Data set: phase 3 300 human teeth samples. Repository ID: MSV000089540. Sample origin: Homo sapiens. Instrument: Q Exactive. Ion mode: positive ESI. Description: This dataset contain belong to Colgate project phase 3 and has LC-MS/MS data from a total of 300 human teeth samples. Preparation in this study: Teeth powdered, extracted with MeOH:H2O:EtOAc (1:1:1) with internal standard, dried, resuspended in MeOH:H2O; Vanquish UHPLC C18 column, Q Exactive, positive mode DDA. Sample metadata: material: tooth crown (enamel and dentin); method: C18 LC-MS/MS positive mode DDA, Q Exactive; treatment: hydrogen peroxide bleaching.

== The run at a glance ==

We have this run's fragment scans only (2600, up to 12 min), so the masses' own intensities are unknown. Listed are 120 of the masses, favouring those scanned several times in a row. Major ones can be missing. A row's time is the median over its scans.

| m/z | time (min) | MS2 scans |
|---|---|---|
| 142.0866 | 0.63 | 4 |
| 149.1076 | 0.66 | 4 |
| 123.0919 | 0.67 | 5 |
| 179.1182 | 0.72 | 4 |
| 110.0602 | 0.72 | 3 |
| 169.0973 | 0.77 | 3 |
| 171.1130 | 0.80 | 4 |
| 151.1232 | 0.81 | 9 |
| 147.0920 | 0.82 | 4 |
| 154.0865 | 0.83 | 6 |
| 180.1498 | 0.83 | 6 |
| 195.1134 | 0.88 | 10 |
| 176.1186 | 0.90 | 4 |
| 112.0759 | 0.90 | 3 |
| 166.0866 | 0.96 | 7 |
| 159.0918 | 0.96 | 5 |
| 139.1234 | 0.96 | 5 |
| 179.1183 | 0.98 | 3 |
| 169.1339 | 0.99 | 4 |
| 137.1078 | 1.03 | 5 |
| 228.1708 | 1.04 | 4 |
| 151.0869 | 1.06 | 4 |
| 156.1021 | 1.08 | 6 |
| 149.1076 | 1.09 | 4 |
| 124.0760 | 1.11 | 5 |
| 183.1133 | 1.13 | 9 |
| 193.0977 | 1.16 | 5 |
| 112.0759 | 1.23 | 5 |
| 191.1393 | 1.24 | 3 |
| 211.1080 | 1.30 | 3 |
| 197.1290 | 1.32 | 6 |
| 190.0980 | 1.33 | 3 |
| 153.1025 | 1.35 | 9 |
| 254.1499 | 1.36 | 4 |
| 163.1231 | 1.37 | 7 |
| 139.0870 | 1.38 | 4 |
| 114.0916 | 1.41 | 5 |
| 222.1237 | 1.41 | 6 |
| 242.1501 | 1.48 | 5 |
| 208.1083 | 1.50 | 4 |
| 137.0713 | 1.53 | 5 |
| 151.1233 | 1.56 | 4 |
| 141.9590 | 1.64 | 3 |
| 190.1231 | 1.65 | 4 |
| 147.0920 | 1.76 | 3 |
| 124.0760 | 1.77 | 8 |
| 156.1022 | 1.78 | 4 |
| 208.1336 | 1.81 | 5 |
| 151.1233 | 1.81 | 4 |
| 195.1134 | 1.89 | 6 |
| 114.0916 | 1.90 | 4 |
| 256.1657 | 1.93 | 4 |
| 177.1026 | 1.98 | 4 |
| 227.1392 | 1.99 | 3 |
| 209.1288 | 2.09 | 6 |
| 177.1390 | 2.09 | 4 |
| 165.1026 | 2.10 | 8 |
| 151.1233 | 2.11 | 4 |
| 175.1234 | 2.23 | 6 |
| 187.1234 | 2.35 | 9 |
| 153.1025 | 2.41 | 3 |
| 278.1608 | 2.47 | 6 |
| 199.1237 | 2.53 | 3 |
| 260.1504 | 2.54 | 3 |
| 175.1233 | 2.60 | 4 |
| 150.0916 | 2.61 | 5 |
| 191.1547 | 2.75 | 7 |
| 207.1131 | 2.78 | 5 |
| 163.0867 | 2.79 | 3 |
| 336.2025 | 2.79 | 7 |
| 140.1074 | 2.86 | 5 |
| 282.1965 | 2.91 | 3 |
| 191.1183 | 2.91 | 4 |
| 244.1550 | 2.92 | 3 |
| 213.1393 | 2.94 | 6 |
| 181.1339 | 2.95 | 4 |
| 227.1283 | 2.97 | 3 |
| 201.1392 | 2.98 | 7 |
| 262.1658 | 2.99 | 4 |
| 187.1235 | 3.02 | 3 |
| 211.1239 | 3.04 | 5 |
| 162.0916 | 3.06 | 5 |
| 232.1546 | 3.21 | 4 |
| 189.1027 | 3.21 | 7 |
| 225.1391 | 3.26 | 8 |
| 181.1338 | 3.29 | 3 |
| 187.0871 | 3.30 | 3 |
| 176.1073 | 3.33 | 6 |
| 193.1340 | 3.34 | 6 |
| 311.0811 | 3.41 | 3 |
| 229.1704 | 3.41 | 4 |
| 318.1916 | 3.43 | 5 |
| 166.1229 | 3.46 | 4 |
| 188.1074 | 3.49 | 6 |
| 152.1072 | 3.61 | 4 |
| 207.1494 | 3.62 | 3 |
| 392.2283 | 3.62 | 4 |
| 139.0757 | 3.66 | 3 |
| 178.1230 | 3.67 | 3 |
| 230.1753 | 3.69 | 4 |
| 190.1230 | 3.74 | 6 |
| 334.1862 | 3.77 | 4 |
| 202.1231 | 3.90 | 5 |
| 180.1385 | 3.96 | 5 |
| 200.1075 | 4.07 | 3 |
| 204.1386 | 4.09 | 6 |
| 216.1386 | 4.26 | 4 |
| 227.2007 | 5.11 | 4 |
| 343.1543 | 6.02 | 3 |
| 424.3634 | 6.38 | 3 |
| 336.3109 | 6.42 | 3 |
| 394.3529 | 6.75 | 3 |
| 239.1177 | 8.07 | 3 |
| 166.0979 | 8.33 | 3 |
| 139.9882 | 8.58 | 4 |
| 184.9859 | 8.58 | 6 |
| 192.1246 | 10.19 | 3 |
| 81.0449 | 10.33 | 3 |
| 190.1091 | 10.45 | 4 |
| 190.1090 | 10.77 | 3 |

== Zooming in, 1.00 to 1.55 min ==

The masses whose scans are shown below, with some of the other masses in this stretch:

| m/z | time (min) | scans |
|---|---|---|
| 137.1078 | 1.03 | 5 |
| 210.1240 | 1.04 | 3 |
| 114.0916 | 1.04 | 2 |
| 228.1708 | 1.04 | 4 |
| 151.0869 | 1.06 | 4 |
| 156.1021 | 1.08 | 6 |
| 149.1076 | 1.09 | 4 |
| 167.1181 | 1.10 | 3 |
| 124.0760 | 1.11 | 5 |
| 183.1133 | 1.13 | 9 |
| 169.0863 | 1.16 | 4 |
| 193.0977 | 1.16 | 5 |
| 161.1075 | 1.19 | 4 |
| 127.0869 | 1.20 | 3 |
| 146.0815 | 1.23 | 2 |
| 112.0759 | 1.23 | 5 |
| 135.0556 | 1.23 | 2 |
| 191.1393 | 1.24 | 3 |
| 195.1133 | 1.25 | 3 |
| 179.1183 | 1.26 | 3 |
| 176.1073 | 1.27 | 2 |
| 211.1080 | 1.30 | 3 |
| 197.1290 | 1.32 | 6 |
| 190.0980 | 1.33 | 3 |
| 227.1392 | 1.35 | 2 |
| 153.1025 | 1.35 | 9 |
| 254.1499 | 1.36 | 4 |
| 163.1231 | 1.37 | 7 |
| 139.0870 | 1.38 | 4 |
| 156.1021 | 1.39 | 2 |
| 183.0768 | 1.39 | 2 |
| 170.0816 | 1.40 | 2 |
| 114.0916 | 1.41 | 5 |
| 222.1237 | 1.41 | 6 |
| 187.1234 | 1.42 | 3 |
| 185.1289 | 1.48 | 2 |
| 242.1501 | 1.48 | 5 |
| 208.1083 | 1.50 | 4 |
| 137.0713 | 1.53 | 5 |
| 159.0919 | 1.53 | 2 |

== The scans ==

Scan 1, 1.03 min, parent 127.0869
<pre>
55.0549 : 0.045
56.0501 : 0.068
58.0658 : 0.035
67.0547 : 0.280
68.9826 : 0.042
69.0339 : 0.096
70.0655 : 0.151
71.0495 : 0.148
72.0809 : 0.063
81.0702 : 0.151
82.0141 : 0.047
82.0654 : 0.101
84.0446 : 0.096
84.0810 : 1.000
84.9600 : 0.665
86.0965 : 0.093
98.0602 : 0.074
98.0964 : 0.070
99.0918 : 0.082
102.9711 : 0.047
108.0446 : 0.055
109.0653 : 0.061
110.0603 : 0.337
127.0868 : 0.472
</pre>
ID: Peaks explained: 110.0603 C6H8NO+, 84.0810 C5H10N+, 82.0654 C5H8N+, 71.0495 C4H7O+, 70.0655 C4H8N+, 67.0547 C5H7+. Likely formula C6H10N2O ([M+H]+, ion C6H11N2O+). Confidence 0.77.

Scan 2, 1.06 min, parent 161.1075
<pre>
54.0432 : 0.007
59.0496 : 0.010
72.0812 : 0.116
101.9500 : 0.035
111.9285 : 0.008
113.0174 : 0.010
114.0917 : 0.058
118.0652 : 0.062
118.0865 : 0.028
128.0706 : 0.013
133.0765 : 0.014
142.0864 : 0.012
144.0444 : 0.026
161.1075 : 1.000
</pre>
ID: Fragments: 133.0765 C8H9N2+, 118.0652 C8H8N+, 72.0812 C4H10N+. Likely formula C10H12N2 ([M+H]+, ion C10H13N2+). Confidence 0.73.
Structure candidates for C10H12N2 [M+H]+, most likely first:
tolazoline, c1ccc(CC2=NCCN2)cc1 (0.24)
2-(4-methylphenyl)-4,5-dihydro-1H-imidazole, Cc1ccc(C2=NCCN2)cc1 (0.06)
something else (0.70)

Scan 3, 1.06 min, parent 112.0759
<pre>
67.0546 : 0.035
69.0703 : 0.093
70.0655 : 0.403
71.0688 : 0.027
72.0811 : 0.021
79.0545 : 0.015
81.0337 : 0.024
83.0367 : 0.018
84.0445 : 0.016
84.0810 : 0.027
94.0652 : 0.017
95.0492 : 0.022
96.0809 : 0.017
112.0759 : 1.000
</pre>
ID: Peaks explained: 70.0655 C4H8N+, 69.0703 C5H9+, 67.0546 C5H7+. Ion formula C6H10NO+; adduct and structure open. Confidence 0.98.

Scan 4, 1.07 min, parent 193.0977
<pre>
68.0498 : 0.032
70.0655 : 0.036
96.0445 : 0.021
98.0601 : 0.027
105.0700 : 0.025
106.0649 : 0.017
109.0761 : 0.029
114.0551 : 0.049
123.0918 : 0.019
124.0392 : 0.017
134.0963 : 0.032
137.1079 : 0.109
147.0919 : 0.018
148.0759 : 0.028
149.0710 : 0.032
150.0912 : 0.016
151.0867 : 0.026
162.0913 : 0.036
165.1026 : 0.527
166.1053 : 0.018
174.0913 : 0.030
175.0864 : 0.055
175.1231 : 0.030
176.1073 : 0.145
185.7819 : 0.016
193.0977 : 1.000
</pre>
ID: Fragment formulas: 175.0864 C10H11N2O+, 165.1026 C9H13N2O+, 137.1079 C8H13N2+, 114.0551 C5H8NO2+, 70.0655 C4H8N+, 68.0498 C4H6N+. Tentative composition C10H13N2O2+. Confidence 0.86.
Structure candidates, most likely first:
O=C1C2CCCN2C(=O)C2=CCCN12 as [M+H]+ (in silico) (0.13)
Pelopurin A, O=C1C2CCCN2C(=O)C2(O)CCCN12 as [M+H-H2O]+ (0.04)
something else (0.83)

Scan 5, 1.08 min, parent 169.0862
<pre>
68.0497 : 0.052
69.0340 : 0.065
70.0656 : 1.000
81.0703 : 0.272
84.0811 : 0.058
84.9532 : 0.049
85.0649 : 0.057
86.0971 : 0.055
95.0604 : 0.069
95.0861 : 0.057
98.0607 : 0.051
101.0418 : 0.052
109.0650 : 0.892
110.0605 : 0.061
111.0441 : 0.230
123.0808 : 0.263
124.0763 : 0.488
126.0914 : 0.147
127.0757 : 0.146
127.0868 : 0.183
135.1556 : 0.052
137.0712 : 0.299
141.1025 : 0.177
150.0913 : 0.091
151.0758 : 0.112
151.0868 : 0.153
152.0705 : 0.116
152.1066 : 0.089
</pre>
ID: Neutral losses: H2O to 151.0758, C2H2O to 127.0757, CH2O2 to 123.0808, C2H4O2 to 109.0650. By mass alone: 137.0712 C7H9N2O+, 124.0763 C7H10NO+, 123.0808 C8H11O+, 109.0650 C7H9O+, 81.0703 C6H9+.

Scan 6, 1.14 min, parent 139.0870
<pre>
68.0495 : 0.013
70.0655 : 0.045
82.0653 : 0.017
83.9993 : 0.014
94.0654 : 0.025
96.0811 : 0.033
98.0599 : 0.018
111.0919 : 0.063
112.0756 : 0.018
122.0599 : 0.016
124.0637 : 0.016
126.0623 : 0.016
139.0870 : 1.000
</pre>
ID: Assigned ions: 112.0756 C6H10NO+, 111.0919 C6H11N2+, 98.0599 C5H8NO+, 96.0811 C6H10N+, 94.0654 C6H8N+, 70.0655 C4H8N+. Ion formula C7H11N2O+; adduct and structure open. Confidence 0.98.

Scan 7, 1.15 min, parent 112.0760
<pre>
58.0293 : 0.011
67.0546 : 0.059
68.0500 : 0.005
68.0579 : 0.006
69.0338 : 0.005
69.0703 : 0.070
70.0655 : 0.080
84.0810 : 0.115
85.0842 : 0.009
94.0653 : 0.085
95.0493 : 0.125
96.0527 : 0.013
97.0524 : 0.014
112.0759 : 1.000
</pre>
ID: Ion formula C6H10NO+; adduct and structure open. Confidence 1.00.

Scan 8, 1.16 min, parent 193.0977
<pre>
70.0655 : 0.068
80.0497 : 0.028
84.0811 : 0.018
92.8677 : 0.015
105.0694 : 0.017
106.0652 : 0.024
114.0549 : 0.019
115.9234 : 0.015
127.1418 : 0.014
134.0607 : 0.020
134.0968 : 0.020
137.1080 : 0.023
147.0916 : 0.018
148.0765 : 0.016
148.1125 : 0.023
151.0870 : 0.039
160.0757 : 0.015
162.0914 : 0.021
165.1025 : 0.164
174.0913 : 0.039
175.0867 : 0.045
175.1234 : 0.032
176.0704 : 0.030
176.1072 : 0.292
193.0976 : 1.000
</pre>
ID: Peaks explained: 165.1025 C9H13N2O+, 70.0655 C4H8N+. Ion formula C10H13N2O2+; adduct and structure open.

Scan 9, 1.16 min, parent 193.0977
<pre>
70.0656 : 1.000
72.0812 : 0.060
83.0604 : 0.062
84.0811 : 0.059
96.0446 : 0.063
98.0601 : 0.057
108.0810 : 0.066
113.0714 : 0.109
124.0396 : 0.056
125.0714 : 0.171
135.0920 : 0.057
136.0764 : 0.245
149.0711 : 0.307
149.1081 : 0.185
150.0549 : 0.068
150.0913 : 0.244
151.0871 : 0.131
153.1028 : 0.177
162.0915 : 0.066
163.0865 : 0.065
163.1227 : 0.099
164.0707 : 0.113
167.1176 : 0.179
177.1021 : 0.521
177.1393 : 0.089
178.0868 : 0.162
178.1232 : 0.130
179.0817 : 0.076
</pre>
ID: Tentative composition C10H13N2O2+. This scan alone may not settle the call. Confidence 0.89.

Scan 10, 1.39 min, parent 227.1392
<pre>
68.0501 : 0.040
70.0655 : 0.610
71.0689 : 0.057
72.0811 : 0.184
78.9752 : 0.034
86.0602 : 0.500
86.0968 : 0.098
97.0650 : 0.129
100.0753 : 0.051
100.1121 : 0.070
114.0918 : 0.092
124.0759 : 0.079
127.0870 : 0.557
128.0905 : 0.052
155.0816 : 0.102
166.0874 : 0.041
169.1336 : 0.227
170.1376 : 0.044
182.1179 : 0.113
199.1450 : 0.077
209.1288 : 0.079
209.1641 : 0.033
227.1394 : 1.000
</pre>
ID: Likely formula C11H18N2O3 ([M+H]+, ion C11H19N2O3+). Confidence 0.91. Class: Carboxylic acids and derivatives.

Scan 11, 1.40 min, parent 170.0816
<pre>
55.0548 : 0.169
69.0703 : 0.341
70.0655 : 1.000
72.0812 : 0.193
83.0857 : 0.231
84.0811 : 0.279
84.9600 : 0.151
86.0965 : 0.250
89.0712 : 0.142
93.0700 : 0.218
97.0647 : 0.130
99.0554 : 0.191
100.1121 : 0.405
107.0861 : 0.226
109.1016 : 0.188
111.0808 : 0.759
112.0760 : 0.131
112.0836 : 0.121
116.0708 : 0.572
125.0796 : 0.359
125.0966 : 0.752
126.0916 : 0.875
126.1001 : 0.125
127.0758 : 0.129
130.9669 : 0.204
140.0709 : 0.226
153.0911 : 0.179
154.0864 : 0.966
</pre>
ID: Peaks explained: 126.0916 C7H12NO+, 70.0655 C4H8N+. Ion formula C8H12NO3+; adduct and structure open. Confidence 0.99.

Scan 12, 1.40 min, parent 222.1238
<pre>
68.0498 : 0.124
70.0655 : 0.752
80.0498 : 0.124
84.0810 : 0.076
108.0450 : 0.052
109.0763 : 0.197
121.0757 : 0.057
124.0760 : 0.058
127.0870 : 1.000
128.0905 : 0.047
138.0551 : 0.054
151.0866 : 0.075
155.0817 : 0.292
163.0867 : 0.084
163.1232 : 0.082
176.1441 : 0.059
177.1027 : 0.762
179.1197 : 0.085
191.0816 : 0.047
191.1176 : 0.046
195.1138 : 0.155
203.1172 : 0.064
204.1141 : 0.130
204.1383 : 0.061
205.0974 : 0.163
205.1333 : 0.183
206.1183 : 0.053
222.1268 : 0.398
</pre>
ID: Assigned product ions: 177.1027 C10H13N2O+, 155.0817 C7H11N2O2+, 127.0870 C6H11N2O+, 70.0655 C4H8N+. Ion formula C11H16N3O2+; adduct and structure open. Confidence 0.97. Class: Carboxylic acids and derivatives.

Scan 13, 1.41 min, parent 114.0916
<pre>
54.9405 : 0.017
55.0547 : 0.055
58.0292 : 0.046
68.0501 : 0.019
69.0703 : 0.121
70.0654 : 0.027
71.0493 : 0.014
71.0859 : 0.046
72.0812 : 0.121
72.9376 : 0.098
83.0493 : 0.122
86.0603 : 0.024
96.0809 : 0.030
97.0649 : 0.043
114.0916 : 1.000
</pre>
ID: Fragments: 83.0493 C5H7O+, 69.0703 C5H9+. Ion formula C6H12NO+; adduct and structure open. Confidence 1.00.

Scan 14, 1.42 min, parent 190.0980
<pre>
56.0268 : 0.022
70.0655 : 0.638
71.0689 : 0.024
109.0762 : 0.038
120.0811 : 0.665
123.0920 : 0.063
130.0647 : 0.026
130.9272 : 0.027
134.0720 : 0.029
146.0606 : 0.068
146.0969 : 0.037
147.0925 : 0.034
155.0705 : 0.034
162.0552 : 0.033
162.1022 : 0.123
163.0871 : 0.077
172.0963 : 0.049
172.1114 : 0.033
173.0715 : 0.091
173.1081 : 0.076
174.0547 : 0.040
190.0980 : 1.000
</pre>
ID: Assigned ions: 173.0715 C10H9N2O+, 162.1022 C9H12N3+, 120.0811 C8H10N+, 70.0655 C4H8N+. Ion formula C10H12N3O+; adduct and structure open. Confidence 0.90.

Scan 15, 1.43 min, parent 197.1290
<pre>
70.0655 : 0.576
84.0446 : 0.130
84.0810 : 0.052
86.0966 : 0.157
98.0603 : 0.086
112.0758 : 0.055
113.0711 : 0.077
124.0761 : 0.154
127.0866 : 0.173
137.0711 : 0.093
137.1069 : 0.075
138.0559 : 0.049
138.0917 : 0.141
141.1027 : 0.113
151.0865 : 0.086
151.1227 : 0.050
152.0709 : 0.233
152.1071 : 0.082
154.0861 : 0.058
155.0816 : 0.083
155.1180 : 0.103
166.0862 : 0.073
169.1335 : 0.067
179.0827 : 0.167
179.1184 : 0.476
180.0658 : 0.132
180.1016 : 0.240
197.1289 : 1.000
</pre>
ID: Ion formula C10H17N2O2+; adduct and structure open. Confidence 0.99.

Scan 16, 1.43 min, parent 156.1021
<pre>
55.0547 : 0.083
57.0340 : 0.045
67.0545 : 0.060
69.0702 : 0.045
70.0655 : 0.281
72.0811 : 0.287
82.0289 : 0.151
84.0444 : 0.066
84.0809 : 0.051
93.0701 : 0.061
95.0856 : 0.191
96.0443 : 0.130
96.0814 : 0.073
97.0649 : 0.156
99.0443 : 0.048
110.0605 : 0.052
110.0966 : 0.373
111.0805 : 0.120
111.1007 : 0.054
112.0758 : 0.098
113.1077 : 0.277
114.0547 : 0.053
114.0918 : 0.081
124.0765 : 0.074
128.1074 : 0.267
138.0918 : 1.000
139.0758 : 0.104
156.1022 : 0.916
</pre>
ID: Fragment formulas: 138.0918 C8H12NO+, 110.0966 C7H12N+, 72.0811 C4H10N+. Ion formula C8H14NO2+; adduct and structure open. Confidence 1.00.

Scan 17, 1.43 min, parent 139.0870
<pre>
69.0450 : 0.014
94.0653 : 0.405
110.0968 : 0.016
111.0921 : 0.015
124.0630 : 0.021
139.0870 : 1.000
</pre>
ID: Ion formula C7H11N2O+; adduct and structure open. Confidence 0.95.

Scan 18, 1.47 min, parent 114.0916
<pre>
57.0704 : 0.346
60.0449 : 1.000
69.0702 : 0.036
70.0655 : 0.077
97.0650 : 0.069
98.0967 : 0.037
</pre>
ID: Fragment formulas: 97.0650 C6H9O+, 70.0655 C4H8N+, 60.0449 C2H6NO+, 57.0704 C4H9+. Ion formula C6H12NO+; adduct and structure open. Confidence 1.00.

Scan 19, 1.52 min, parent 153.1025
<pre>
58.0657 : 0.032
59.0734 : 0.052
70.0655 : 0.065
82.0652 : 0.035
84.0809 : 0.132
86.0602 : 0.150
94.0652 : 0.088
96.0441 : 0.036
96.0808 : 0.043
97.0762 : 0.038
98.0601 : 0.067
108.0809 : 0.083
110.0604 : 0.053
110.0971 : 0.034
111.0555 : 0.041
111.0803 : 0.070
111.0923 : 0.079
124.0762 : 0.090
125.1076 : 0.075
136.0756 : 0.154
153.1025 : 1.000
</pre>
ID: Peaks explained: 136.0756 C8H10NO+, 124.0762 C7H10NO+, 86.0602 C4H8NO+, 84.0809 C5H10N+. Ion formula C8H13N2O+; adduct and structure open. Confidence 1.00.

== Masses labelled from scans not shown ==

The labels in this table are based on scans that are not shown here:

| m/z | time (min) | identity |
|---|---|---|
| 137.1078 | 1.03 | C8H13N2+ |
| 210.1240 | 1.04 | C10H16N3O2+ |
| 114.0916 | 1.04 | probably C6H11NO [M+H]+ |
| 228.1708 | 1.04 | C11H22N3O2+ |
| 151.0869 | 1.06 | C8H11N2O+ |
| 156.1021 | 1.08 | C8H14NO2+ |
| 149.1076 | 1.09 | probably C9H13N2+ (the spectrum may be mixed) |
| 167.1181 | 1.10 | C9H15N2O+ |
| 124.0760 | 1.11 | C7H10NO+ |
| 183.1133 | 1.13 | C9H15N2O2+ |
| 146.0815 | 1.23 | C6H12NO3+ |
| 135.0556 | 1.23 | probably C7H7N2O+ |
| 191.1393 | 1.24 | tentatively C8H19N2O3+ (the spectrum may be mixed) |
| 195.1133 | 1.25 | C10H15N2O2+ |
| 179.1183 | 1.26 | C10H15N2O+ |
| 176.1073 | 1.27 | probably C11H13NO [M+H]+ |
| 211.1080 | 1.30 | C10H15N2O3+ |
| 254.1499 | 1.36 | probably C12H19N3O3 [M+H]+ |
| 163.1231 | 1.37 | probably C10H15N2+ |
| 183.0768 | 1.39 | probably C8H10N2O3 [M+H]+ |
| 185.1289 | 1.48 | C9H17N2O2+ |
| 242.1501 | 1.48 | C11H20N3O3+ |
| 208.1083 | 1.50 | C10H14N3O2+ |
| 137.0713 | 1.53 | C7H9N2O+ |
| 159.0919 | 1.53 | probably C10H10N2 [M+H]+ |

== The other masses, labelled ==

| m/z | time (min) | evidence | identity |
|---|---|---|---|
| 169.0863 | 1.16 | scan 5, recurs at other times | unassigned (perhaps background, or a peak's tail) |
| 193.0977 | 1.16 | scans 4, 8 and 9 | tentatively C10H13N2O2+ |
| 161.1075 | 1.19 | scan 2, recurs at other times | probably C10H12N2 [M+H]+ (perhaps background, or a peak's tail) |
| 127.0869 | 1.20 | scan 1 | probably C6H10N2O [M+H]+ |
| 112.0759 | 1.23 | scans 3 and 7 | C6H10NO+ |
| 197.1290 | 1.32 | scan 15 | C10H17N2O2+ |
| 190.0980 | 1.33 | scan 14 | C10H12N3O+ |
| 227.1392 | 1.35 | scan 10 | probably C11H18N2O3 [M+H]+ |
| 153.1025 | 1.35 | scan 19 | C8H13N2O+ |
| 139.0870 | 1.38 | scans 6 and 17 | C7H11N2O+ |
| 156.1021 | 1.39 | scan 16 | C8H14NO2+ |
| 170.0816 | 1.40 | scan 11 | C8H12NO3+ |
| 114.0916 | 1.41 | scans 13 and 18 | C6H12NO+ |
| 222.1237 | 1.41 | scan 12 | C11H16N3O2+ |
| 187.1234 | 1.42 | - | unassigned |